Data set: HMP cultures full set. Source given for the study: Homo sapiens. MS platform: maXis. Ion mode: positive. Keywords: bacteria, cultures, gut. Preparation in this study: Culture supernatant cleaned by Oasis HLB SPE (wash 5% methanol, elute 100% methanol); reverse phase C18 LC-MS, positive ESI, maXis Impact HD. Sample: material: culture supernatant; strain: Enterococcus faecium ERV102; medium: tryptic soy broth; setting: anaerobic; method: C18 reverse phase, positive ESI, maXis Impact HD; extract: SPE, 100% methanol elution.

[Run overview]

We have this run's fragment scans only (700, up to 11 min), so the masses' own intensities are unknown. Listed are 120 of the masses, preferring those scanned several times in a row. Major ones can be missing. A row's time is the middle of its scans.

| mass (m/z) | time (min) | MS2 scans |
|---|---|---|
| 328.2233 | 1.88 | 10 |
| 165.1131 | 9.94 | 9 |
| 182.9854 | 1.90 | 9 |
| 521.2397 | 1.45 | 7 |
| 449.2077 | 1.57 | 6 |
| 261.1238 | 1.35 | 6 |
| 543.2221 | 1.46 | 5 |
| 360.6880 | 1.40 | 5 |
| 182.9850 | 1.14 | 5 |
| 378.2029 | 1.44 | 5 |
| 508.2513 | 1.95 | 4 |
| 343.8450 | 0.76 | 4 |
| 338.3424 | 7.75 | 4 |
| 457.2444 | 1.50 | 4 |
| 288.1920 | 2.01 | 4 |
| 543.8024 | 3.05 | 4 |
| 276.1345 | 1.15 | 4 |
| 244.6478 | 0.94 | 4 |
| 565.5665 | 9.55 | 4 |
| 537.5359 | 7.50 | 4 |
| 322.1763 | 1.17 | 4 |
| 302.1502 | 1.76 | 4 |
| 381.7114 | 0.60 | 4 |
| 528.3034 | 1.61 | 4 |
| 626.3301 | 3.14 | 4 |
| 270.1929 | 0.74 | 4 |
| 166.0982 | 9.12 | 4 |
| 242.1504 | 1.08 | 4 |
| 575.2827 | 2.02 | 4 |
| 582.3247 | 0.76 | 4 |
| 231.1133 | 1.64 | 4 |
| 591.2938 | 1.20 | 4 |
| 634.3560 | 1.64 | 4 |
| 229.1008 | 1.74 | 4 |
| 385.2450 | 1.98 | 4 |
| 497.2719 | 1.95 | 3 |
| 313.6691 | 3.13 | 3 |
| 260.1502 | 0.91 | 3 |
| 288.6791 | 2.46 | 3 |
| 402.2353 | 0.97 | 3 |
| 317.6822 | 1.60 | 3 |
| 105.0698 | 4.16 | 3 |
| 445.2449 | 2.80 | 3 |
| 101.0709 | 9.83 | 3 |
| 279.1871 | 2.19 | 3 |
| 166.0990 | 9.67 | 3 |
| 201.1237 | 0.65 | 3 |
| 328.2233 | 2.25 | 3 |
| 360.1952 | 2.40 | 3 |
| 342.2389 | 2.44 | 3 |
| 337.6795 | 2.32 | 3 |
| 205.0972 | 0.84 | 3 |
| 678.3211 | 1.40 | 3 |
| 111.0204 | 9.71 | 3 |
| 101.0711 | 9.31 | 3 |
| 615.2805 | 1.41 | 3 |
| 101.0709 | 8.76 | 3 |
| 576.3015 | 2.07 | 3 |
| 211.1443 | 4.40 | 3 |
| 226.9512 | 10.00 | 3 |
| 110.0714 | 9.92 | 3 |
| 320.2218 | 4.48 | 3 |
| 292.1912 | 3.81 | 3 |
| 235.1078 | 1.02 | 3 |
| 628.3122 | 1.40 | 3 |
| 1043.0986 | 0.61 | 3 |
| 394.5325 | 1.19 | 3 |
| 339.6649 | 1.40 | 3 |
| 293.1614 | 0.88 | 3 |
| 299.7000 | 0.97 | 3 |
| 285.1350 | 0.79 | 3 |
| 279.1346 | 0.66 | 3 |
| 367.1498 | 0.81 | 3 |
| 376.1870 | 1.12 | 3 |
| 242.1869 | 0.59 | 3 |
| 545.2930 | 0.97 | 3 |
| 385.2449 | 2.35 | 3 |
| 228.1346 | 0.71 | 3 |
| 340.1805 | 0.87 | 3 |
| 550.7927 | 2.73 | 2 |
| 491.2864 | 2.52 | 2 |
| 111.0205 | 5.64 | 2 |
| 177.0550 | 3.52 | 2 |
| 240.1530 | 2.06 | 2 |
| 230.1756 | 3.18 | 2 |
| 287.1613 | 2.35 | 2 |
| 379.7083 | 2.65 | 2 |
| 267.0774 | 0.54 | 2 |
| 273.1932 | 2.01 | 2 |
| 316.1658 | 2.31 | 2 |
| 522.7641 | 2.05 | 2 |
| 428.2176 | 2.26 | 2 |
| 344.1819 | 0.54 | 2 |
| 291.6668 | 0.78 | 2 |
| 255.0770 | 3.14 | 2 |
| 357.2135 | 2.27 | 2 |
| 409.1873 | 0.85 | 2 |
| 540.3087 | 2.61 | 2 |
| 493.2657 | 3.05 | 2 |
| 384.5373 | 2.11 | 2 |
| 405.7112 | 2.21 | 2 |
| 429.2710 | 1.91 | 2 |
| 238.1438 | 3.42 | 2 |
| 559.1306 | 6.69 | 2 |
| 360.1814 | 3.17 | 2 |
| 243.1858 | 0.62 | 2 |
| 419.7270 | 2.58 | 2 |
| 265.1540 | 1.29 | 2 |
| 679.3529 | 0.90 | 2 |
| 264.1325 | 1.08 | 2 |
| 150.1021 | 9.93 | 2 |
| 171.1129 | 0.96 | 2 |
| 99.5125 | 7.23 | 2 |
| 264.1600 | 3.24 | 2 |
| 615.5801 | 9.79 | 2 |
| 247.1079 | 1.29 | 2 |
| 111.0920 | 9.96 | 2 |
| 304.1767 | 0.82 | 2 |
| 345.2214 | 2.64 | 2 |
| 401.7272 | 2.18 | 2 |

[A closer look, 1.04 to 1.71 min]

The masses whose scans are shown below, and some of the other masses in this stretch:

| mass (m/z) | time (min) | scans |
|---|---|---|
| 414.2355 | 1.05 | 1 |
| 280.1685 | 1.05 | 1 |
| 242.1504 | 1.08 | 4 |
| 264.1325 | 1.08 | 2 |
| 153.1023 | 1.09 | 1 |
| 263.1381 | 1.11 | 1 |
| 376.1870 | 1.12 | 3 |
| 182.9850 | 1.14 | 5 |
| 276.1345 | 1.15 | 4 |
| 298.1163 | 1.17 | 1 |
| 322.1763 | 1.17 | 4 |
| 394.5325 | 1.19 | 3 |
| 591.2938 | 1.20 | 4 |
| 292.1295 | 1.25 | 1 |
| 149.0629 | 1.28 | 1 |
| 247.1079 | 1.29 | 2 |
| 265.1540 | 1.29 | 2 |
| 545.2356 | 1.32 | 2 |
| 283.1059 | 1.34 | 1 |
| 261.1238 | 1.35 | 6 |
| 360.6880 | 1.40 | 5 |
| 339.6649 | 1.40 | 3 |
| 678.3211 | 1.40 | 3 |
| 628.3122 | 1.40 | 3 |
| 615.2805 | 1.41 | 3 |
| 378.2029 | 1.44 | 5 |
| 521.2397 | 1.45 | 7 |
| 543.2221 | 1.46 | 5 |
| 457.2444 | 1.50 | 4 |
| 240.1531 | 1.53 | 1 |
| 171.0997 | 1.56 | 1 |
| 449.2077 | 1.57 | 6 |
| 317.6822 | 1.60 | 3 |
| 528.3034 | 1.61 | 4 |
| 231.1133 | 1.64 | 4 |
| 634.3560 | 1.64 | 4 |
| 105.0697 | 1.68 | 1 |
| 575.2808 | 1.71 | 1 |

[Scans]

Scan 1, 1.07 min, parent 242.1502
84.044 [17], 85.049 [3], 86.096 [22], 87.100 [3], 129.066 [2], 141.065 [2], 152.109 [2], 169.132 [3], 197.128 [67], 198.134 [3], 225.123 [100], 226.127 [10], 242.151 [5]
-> [M+H]+ of C11H19N3O3; a weak lead is CC(C)CC1NC(=O)C(CCC(N)=O)NC1=O or something close to it. Class: Carboxylic acids and derivatives.
Annotated peaks:
- 84.044 C4H6NO+
- 86.096 C5H12N+
- 197.128 C10H17N2O2+
- 225.123 C11H17N2O3+
- 242.151 C11H20N3O3+ precursor

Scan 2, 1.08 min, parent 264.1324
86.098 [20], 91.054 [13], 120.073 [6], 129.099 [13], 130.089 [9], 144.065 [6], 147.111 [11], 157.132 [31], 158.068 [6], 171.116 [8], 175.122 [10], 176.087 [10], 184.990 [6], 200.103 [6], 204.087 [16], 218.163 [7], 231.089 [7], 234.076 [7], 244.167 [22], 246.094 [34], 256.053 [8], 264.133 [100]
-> Appears at about the same time as scan 1, and the two masses fit one molecule, C11H19N3O3, as [M+H]+ there and [M+Na]+ here. That would make the ion C11H19N3NaO3+.

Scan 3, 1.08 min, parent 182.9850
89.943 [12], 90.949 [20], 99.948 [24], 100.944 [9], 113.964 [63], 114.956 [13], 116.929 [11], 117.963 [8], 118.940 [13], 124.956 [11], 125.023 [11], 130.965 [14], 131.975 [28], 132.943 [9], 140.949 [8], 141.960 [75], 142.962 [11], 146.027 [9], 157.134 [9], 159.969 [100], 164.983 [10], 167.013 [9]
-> Reads as inorganic or metal-containing ion. This scan alone may not settle the call.

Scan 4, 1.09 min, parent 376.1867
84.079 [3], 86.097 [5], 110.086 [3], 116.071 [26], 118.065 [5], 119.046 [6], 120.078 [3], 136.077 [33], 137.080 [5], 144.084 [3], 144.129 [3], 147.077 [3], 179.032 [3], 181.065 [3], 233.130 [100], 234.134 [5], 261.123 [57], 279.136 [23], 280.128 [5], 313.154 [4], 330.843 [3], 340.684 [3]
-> Likely Pro-Tyr-Pro, O=C(NC(Cc1ccc(O)cc1)C(=O)N1CCCC1C(=O)O)C1CCCN1 or a close isomer (C19H25N3O5, [M+H]+).
Annotated peaks:
- 86.097 C5H12N+
- 116.071 C5H10NO2+
- 118.065 C8H8N+
- 119.046 C3H7N2O3+
- 233.130 C18H17+
- 261.123 C14H17N2O3+
- 279.136 C17H17N3O+•
- 280.128 C13H18N3O4+

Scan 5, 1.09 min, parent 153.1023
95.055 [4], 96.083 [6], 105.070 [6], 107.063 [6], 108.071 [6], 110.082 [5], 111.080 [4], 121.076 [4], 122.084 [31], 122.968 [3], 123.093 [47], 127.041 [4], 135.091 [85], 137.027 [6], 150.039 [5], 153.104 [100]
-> Losses from the precursor: H2O to 135.091, CH2O to 123.093. By mass alone: 135.091 C8H11N2+, 105.070 C8H9+.

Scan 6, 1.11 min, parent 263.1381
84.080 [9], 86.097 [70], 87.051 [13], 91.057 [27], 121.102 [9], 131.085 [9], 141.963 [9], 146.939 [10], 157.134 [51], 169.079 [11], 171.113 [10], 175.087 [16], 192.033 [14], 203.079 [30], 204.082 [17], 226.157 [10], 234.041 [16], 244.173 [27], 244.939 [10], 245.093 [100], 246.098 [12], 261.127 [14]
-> Ion formula probably C14H19N2O3+. This scan alone may not settle the call. Some main peaks are unassigned, so the spectrum may be mixed.

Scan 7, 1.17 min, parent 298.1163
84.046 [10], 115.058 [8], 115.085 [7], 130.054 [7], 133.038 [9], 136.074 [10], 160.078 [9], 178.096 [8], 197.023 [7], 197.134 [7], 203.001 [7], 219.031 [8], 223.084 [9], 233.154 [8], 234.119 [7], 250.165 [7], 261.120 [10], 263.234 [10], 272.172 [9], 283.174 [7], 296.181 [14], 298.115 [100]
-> Composition C14H17N3NaO3+; not identified further. Another ion of the same compound would help confirm this.

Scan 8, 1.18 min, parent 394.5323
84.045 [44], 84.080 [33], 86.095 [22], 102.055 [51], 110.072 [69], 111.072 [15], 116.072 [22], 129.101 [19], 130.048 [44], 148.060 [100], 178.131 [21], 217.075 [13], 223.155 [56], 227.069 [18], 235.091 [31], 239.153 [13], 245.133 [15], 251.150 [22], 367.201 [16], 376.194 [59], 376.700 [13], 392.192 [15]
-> By mass alone: 102.055 C4H8NO2+, 86.095 C5H12N+, 84.080 C5H10N+, 84.045 C4H6NO+. Commonly read as 86.095 (leucine or isoleucine immonium), 84.080 (lysine or pipecolate immonium), 84.045 (glutamate or glutamine fragment), though other structures fit.

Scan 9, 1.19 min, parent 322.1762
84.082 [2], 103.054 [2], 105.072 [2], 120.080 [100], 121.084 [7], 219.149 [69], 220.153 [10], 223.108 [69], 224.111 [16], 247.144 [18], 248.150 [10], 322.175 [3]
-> Likely Val-Phe-Gly, CC(C)C(N)C(=O)NC(Cc1ccccc1)C(=O)NCC(=O)O or a close isomer (C16H23N3O4, [M+H]+).
Annotated peaks:
- 120.080 C8H10N+
- 219.149 C13H19N2O+
- 223.108 C11H15N2O3+
- 247.144 C14H19N2O2+
- 248.150 C14H20N2O2+•
- 322.175 C16H24N3O4+ precursor

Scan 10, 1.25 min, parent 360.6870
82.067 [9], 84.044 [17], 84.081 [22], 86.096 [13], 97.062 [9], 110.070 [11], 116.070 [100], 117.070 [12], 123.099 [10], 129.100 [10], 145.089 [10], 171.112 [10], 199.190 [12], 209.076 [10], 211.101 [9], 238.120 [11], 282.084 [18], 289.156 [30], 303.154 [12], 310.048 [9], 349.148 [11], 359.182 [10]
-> By mass alone: 117.070 C9H9+, 116.070 C5H10NO2+, 86.096 C5H12N+, 84.081 C5H10N+. Commonly read as 84.081 (lysine or pipecolate immonium), though other structures fit.

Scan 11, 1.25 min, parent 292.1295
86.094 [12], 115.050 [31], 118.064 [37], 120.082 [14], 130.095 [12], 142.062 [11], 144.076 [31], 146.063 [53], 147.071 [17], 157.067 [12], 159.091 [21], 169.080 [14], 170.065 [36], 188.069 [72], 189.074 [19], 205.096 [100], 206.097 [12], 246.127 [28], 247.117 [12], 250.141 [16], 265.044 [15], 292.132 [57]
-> By mass alone: 159.091 C10H11N2+, 144.076 C5H10N3O2+, 118.064 C8H8N+. Commonly read as 159.091 (tryptophan immonium), though other structures fit.

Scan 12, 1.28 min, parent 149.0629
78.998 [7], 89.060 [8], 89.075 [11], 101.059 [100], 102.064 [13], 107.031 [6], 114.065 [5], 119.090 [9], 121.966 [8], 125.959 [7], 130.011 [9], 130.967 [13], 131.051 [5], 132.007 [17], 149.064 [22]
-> C6H13O2S+; most likely C6H12O2S as [M+H]+. No structure assigned.
Candidates for C6H12O2S [M+H]+, with the chance of each:
- S-methyl 3-hydroxypentanethioate, CCC(O)CC(=O)SC: 15%
- butyl methylsulfanylformate, CCCCOC(=O)SC: 7%
- 3-methyl-4-methylsulfanylbutanoic acid, CSCC(C)CC(=O)O: 7%
- none of these: 71%
Annotated peaks:
- 89.060 C4H9O2+
- 101.059 C5H9O2+
- 149.064 C6H13O2S+ precursor

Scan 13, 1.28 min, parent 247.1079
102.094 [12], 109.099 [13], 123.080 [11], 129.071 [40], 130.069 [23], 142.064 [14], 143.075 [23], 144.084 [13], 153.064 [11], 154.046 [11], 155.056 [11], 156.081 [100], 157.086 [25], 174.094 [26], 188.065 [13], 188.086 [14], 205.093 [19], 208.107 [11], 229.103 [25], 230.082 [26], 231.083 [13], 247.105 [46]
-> C13H15N2O3+; most likely C13H14N2O3 as [M+H]+. No structure assigned.

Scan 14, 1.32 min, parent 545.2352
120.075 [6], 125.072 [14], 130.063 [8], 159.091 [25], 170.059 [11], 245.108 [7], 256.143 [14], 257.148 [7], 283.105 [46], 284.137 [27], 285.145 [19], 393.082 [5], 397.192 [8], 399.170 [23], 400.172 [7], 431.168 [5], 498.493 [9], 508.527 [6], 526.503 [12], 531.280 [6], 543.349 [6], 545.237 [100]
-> Ion formula probably C25H33N6O8+. This scan alone may not settle the call.
Candidates for C25H32N6O8 [M+H]+, with the chance of each:
- NC(=O)CCC(NC(=O)C(CC(=O)O)NC(=O)C(Cc1c[nH]c2ccccc12)NC(=O)C1CCCN1)C(=O)O (in silico): 6%
- NC(=O)CCC(NC(=O)C(Cc1c[nH]c2ccccc12)NC(=O)C1CCCN1)C(=O)NC(CC(=O)O)C(=O)O (in silico): 4%
- none of these: 90%
Annotated peaks:
- 125.072 C6H9N2O+
- 159.091 C10H11N2+
- 170.059 C11H8NO+
- 256.143 C15H18N3O+
- 397.192 C17H27N5O6+•
- 399.170 C23H21N5O2+•
- 545.237 C25H33N6O8+ precursor

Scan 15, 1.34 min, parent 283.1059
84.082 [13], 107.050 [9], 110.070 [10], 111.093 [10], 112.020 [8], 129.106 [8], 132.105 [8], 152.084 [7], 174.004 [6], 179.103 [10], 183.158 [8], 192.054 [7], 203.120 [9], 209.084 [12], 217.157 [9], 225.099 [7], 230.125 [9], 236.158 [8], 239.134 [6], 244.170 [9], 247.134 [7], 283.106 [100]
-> Composition C14H16N2NaO3+; not identified further. Another ion of the same compound would help confirm this.

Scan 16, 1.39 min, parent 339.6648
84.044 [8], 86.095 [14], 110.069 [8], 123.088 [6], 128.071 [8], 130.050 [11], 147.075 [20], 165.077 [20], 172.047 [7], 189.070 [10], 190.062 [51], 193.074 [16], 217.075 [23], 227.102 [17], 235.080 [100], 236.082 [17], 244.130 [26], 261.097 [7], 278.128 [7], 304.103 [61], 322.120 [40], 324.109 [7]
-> By mass alone: 130.050 C5H8NO3+, 128.071 C6H10NO2+, 84.044 C4H6NO+.

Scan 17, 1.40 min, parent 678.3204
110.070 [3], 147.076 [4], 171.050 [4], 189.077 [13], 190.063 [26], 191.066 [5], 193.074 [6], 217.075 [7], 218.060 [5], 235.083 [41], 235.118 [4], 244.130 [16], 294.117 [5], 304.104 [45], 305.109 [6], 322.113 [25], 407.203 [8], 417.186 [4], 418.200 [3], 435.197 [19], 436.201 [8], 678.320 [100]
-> Ion formula probably C29H44N9O10+.
Annotated peaks:
- 110.070 C5H8N3+
- 147.076 C5H11N2O3+
- 190.063 C14H8N+
- 193.074 C13H9N2+
- 217.075 C15H9N2+
- 678.320 C29H44N9O10+ precursor

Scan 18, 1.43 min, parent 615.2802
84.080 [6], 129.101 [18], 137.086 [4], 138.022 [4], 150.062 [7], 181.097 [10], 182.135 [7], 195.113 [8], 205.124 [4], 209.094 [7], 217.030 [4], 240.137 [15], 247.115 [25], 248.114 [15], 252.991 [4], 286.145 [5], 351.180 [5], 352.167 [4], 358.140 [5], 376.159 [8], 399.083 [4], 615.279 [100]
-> C26H43N6O9S+; most likely C26H42N6O9S as [M+H]+. No structure assigned. This scan alone may not settle the call.
Annotated peaks:
- 84.080 C5H10N+
- 129.101 C6H13N2O+
- 138.022 C3H8NO3S+
- 181.097 C9H13N2O2+
- 195.113 C10H15N2O2+
- 252.991 C9H5N2O5S+
- 352.167 C17H26N3O3S+
- 399.083 C16H19N2O8S+
- 615.279 C26H43N6O9S+ precursor

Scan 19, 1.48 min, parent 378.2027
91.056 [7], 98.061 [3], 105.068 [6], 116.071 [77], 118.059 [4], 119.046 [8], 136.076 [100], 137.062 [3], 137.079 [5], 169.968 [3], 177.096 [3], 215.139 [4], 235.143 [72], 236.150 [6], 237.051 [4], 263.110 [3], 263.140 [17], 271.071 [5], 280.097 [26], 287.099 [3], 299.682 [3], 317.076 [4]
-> [M+H]+ of C19H27N3O5; a weak lead is Tyr-Val-Pro, CC(C)C(NC(=O)C(N)Cc1ccc(O)cc1)C(=O)N1CCCC1C(=O)O or something close to it.
Annotated peaks:
- 105.068 C8H9+
- 116.071 C5H10NO2+
- 136.076 C8H10NO+
- 215.139 C10H19N2O3+
- 235.143 C13H19N2O2+
- 236.150 C10H22NO5+
- 237.051 C10H9N2O5+
- 263.140 C14H19N2O3+

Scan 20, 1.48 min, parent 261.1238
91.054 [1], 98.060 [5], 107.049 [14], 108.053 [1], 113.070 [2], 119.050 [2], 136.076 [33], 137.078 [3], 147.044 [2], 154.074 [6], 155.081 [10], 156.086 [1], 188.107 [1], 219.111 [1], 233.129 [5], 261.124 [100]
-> [M+H]+ of C14H16N2O3. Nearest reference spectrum cyclo(tyrosyl-prolyl), O=C1C(Cc2ccc(O)cc2)N=C(O)C2CCCN12; the fit is partial, so an isomer is as likely.
Annotated peaks:
- 91.054 C7H7+
- 98.060 C5H8NO+
- 107.049 C7H7O+
- 113.070 C5H9N2O+
- 119.050 C8H7O+
- 136.076 C8H10NO+
- 147.044 C9H7O2+
- 154.074 C7H10N2O2+•
- 155.081 C7H11N2O2+
- 188.107 C12H14NO+
- 233.129 C13H17N2O2+
- 261.124 C14H17N2O3+ precursor

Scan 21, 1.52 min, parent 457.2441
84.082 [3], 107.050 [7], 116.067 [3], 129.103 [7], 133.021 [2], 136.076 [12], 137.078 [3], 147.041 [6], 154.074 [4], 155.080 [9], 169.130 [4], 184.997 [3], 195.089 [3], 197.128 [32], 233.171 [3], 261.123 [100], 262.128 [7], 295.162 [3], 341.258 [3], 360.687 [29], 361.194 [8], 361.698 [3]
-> [M+H]+ of C24H32N4O5; a weak lead is Mabetailiamide, CC(C)C1NC(=O)C2CCCN2C(=O)C(Cc2ccc(O)cc2)NC(=O)C2CCCN2C1=O or something close to it.
Annotated peaks:
- 107.050 C7H7O+
- 129.103 C6H13N2O+
- 136.076 C8H10NO+
- 155.080 C7H11N2O2+
- 197.128 C10H17N2O2+
- 261.123 C14H17N2O3+

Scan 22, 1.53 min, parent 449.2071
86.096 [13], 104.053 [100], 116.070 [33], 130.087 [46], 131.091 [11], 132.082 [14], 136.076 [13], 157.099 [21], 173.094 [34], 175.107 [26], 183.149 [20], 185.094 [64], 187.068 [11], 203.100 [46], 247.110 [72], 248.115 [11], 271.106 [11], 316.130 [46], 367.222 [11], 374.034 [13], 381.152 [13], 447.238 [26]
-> C18H33N4O7S+; most likely C18H32N4O7S as [M+H]+. No structure assigned.
Candidates for C18H32N4O7S [M+H]+, with the chance of each:
- CSCCC(NC(=O)C(NC(=O)C(N)C(C)O)C(C)O)C(=O)N1CCCC1C(=O)O: 38%
- none of these: 62%
Annotated peaks:
- 86.096 C5H12N+
- 104.053 C4H10NS+
- 116.070 C5H10NO2+
- 136.076 C8H10NO+
- 173.094 C10H11N3+•
- 175.107 C7H15N2O3+
- 183.149 C10H19N2O+
- 185.094 C11H11N3+•
- 247.110 C10H19N2O3S+

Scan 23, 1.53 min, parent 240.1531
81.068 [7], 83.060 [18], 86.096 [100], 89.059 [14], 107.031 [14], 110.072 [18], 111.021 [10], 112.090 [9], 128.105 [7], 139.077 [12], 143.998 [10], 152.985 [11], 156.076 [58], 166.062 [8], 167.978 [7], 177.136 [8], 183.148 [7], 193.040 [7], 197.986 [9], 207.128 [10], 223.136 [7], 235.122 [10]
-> By mass alone: 89.059 C4H9O2+, 86.096 C5H12N+. Commonly read as 86.096 (leucine or isoleucine immonium), though other structures fit.

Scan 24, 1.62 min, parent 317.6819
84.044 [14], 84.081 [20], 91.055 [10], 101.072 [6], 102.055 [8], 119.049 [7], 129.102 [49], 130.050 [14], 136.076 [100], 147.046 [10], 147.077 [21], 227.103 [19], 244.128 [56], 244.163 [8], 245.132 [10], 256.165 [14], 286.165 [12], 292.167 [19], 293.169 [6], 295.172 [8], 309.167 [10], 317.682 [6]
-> By mass alone: 102.055 C4H8NO2+, 91.055 C7H7+, 84.081 C5H10N+, 84.044 C4H6NO+. Commonly read as 84.081 (lysine or pipecolate immonium), though other structures fit.

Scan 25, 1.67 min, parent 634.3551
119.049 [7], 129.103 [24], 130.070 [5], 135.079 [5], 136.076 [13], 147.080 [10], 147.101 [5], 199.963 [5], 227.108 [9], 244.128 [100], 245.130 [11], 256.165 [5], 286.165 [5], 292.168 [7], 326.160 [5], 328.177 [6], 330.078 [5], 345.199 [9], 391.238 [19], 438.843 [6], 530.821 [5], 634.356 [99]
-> C30H48N7O8+; most likely C30H47N7O8 as [M+H]+. No structure assigned. Class: Carboxylic acids and derivatives. This scan alone may not settle the call.
Candidates for C30H47N7O8 [M+H]+, with the chance of each:
- CC(C)C(NC(=O)C(CCCCN)NC(=O)C(N)Cc1ccc(O)cc1)C(=O)N1CCCC1C(=O)NC(CCC(N)=O)C(=O)O (in silico): 19%
- CC(C)C(NC(=O)C(Cc1ccc(O)cc1)NC(=O)C(N)CCCCN)C(=O)N1CCCC1C(=O)NC(CCC(N)=O)C(=O)O (in silico): 3%
- none of these: 78%
Annotated peaks:
- 119.049 C8H7O+
- 129.103 C6H13N2O+
- 136.076 C8H10NO+
- 147.080 C10H11O+
- 147.101 C7H15O3+
- 244.128 C10H18N3O4+
- 256.165 C12H22N3O3+
- 292.168 C20H22NO+
- 391.238 C25H31N2O2+
- 634.356 C30H48N7O8+ precursor

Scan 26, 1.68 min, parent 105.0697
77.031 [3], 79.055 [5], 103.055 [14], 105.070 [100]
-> Composition C8H9+; not identified further.

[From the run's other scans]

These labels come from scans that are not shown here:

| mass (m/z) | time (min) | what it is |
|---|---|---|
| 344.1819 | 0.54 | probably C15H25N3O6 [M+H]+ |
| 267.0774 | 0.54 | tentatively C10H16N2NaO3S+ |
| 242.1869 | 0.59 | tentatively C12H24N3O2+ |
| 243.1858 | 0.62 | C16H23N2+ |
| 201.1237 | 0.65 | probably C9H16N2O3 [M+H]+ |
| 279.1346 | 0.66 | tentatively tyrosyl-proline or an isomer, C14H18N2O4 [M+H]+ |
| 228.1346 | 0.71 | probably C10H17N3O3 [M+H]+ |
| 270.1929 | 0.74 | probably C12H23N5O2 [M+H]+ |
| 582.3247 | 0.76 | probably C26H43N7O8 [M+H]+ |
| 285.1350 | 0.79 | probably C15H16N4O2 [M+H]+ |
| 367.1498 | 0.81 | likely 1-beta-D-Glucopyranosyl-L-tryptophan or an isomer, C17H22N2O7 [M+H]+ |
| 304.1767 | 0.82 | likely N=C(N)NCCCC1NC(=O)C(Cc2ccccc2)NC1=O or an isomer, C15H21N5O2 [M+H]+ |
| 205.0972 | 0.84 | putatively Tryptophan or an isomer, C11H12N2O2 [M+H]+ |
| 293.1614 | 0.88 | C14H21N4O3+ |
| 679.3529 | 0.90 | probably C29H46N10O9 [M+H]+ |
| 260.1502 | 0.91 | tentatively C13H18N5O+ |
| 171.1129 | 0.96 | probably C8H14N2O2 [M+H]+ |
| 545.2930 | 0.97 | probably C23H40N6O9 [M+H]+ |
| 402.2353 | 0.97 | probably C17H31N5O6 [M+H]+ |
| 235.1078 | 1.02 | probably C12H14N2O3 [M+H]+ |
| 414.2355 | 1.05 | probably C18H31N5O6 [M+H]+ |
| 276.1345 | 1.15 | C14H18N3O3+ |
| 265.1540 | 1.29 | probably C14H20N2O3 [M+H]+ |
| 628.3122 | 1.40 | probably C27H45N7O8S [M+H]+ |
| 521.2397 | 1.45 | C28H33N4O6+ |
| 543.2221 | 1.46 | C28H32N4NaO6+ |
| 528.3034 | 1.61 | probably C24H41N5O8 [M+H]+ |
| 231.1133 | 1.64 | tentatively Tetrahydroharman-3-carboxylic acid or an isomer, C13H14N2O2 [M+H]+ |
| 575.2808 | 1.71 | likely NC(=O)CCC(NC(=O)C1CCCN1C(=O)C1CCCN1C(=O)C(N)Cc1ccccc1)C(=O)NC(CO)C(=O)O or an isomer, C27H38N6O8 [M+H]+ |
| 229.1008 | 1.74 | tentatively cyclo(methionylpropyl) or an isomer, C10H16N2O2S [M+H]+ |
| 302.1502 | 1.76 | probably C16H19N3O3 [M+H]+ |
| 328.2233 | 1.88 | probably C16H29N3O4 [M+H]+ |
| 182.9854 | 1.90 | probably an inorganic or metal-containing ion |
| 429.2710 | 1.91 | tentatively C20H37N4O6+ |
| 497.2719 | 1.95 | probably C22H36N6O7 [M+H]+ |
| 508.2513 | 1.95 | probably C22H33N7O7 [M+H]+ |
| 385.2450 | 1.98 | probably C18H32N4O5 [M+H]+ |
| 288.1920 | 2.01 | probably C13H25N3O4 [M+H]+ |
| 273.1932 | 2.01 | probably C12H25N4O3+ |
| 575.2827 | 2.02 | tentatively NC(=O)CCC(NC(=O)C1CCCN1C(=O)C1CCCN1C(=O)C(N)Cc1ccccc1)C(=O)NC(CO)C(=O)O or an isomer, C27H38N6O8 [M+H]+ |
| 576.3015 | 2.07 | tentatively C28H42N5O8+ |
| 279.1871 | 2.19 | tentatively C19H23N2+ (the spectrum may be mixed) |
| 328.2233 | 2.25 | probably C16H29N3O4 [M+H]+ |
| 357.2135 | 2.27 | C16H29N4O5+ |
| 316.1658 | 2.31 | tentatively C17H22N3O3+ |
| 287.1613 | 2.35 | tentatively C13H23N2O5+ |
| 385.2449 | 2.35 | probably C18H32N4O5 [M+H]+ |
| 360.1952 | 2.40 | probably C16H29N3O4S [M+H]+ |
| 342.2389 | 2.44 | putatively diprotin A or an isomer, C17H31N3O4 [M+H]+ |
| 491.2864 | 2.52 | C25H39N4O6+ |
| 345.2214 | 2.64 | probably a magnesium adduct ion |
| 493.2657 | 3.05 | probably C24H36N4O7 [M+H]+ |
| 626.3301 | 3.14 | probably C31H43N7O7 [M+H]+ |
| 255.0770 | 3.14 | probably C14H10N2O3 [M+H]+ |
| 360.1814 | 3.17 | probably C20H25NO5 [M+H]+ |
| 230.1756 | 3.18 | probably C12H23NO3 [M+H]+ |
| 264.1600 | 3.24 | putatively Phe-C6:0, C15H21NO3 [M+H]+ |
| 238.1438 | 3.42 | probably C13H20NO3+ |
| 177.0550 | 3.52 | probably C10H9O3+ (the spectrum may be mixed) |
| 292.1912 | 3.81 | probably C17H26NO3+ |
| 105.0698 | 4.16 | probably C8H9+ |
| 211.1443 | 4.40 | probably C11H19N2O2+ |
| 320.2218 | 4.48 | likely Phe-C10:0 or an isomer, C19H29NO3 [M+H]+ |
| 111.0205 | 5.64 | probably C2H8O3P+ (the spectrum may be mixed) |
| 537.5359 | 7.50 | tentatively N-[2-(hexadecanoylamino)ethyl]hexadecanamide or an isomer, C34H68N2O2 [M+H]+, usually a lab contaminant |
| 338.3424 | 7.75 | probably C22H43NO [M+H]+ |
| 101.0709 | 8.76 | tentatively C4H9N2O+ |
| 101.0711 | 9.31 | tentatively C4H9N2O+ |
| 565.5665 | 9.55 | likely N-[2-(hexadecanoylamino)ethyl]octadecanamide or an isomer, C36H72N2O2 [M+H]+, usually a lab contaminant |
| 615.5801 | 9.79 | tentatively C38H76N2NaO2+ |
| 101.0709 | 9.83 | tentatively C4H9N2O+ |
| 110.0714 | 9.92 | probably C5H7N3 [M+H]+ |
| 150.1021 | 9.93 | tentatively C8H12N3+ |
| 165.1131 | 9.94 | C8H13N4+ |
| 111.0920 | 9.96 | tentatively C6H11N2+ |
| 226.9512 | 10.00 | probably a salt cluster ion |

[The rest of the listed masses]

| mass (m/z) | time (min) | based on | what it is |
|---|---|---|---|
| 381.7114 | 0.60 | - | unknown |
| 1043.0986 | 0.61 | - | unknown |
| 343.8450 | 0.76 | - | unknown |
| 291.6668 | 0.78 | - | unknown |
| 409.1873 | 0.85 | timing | probably [2M+H]+ of the molecule that gives 205.0972 (putatively Tryptophan or an isomer) |
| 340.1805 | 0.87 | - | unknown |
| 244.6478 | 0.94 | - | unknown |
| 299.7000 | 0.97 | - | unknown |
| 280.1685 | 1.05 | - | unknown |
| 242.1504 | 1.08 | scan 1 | tentatively CC(C)CC1NC(=O)C(CCC(N)=O)NC1=O or an isomer, C11H19N3O3 [M+H]+ |
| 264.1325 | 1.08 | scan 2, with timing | probably [M+Na]+ of the molecule that gives 242.1504 (tentatively CC(C)CC1NC(=O)C(CCC(N)=O)NC1=O or an isomer) |
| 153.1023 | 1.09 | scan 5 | unknown |
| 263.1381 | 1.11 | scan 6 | tentatively C14H19N2O3+ (the spectrum may be mixed) |
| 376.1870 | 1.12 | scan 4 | likely Pro-Tyr-Pro or an isomer, C19H25N3O5 [M+H]+ |
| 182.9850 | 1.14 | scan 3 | probably an inorganic or metal-containing ion |
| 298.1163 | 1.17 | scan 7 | probably C14H17N3NaO3+ |
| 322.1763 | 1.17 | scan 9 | likely Val-Phe-Gly or an isomer, C16H23N3O4 [M+H]+ |
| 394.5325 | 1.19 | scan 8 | unknown |
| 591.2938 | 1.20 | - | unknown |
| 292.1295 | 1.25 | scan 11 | unknown |
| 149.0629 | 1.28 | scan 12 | probably C6H12O2S [M+H]+ |
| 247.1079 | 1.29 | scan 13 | probably C13H14N2O3 [M+H]+ |
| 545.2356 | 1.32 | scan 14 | tentatively C25H33N6O8+ |
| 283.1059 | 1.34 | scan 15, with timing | probably [M+Na]+ of the molecule that gives 261.1238 (tentatively cyclo(tyrosyl-prolyl) or an isomer) |
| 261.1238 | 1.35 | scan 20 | tentatively cyclo(tyrosyl-prolyl) or an isomer, C14H16N2O3 [M+H]+ |
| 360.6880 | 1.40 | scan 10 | unknown |
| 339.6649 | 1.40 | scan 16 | unknown |
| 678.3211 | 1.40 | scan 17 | tentatively C29H44N9O10+ |
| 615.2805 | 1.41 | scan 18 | probably C26H42N6O9S [M+H]+ |
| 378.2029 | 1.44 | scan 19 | tentatively Tyr-Val-Pro or an isomer, C19H27N3O5 [M+H]+ |
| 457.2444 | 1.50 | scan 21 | tentatively Mabetailiamide or an isomer, C24H32N4O5 [M+H]+ |
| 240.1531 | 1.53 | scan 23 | unknown |
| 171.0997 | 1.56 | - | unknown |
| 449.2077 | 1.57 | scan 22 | probably C18H32N4O7S [M+H]+ |
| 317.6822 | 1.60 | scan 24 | unknown |
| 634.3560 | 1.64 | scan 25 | probably C30H47N7O8 [M+H]+ |
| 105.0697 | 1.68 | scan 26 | probably C8H9+ |
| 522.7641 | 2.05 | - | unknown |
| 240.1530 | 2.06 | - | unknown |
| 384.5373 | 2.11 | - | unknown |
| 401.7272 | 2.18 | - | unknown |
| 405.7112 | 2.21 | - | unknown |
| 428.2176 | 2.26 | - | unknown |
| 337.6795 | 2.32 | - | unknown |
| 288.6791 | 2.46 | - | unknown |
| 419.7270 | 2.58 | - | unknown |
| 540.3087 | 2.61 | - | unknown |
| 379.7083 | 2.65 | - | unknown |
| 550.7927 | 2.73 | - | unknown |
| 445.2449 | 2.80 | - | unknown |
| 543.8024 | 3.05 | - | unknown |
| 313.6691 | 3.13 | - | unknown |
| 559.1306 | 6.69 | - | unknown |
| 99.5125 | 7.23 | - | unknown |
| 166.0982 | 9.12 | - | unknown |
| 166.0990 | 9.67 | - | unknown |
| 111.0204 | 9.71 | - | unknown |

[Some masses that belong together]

- At 0.84 min, 2 masses probably come from one molecule, putatively Tryptophan or an isomer (C11H12N2O2): 205.0972 [M+H]+ and 409.1873 [2M+H]+.
- At 1.08 min, 2 masses probably come from one molecule, tentatively CC(C)CC1NC(=O)C(CCC(N)=O)NC1=O or an isomer (C11H19N3O3): 242.1504 [M+H]+ and 264.1325 [M+Na]+.
- At 1.35 min, 2 masses probably come from one molecule, tentatively cyclo(tyrosyl-prolyl) or an isomer (C14H16N2O3): 261.1238 [M+H]+ and 283.1059 [M+Na]+.